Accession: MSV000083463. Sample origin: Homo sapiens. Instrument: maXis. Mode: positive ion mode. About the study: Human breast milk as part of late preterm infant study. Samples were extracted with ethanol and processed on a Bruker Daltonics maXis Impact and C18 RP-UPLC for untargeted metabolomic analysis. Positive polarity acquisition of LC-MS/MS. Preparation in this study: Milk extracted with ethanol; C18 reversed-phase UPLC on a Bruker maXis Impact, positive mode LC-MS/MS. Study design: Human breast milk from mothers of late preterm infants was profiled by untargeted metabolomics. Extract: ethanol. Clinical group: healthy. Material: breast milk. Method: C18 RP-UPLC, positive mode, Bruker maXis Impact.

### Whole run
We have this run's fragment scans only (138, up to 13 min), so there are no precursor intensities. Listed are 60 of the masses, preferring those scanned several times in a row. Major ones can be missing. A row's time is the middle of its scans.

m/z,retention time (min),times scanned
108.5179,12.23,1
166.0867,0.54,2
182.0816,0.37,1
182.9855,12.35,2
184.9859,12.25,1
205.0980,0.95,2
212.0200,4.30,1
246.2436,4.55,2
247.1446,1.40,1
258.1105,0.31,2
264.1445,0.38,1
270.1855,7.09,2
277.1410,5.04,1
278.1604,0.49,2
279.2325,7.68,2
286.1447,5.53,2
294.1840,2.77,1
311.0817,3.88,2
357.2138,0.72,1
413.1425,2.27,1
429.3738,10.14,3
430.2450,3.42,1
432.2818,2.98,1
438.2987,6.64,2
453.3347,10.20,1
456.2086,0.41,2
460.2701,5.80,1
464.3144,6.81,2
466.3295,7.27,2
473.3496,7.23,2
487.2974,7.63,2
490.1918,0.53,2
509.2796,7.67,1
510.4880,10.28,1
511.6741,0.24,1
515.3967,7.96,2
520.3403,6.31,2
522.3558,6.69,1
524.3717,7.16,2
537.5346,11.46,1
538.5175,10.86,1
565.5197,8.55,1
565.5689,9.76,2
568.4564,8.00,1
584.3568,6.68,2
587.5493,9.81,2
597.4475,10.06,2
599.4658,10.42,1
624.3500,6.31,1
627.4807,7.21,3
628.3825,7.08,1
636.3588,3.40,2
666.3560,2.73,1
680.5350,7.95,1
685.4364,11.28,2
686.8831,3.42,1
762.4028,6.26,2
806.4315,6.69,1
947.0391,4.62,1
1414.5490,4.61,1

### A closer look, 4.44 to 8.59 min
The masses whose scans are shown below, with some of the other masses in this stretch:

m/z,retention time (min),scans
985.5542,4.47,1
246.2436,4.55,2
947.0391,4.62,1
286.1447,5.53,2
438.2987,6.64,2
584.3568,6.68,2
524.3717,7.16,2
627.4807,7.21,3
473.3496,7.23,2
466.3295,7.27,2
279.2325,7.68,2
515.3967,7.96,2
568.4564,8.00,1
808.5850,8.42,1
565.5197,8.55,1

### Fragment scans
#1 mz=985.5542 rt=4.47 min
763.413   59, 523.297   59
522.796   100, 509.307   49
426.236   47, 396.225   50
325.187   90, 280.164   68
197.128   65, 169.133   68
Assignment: No confident formula. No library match.

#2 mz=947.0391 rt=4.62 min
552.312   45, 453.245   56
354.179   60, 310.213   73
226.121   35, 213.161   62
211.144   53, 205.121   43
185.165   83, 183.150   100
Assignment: No confident formula. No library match.

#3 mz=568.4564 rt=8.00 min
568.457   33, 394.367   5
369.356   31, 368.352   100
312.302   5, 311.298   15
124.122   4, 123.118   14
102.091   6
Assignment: Ion C33H62NO6+, likely [M+H]+ of C33H61NO6; structure open.
Peak assignments: 568.457 C33H62NO6+ (precursor); 394.367 C25H48NO2+; 368.352 C23H46NO2+; 123.118 C9H15+; 102.091 C5H12NO+
Structure candidates for C33H61NO6 [M+H]+, most likely first: 0.21 CCCCCCCCCCCCCCCCCC(=O)OCCN1C(C)(C)CC(OC(=O)CCC(=O)O)CC1(C)C (in silico); 0.79 not listed

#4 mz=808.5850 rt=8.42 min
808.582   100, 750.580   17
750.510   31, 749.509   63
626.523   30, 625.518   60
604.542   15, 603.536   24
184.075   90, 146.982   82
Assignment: Tentative composition C44H84NNaO8P+. This ion alone may not settle the call.
Peak assignments: 808.582 C44H84NNaO8P+ (precursor); 749.509 C41H75NaO8P+ loss of C3H9N; 146.982 C2H5NaO4P+

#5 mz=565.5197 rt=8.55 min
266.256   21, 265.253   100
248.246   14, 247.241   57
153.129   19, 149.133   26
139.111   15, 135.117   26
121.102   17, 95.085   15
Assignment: Tentative composition C36H69O4+. The call may need more than this one scan.
Peak assignments: 265.253 C18H33O+; 149.133 C11H17+; 139.111 C9H15O+; 135.117 C10H15+; 121.102 C9H13+

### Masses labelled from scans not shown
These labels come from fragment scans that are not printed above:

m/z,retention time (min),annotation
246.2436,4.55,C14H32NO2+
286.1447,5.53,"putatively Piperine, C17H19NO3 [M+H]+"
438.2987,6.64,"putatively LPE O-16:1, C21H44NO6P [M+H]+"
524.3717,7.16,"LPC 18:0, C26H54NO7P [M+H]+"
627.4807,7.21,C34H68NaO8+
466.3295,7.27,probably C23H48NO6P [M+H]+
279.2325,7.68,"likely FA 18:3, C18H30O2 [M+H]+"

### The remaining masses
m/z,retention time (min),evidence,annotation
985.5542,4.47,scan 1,unassigned
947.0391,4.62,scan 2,unassigned
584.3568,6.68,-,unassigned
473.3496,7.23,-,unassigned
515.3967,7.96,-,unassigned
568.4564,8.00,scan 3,probably C33H61NO6 [M+H]+
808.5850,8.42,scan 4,tentatively C44H84NNaO8P+
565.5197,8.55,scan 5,tentatively C36H69O4+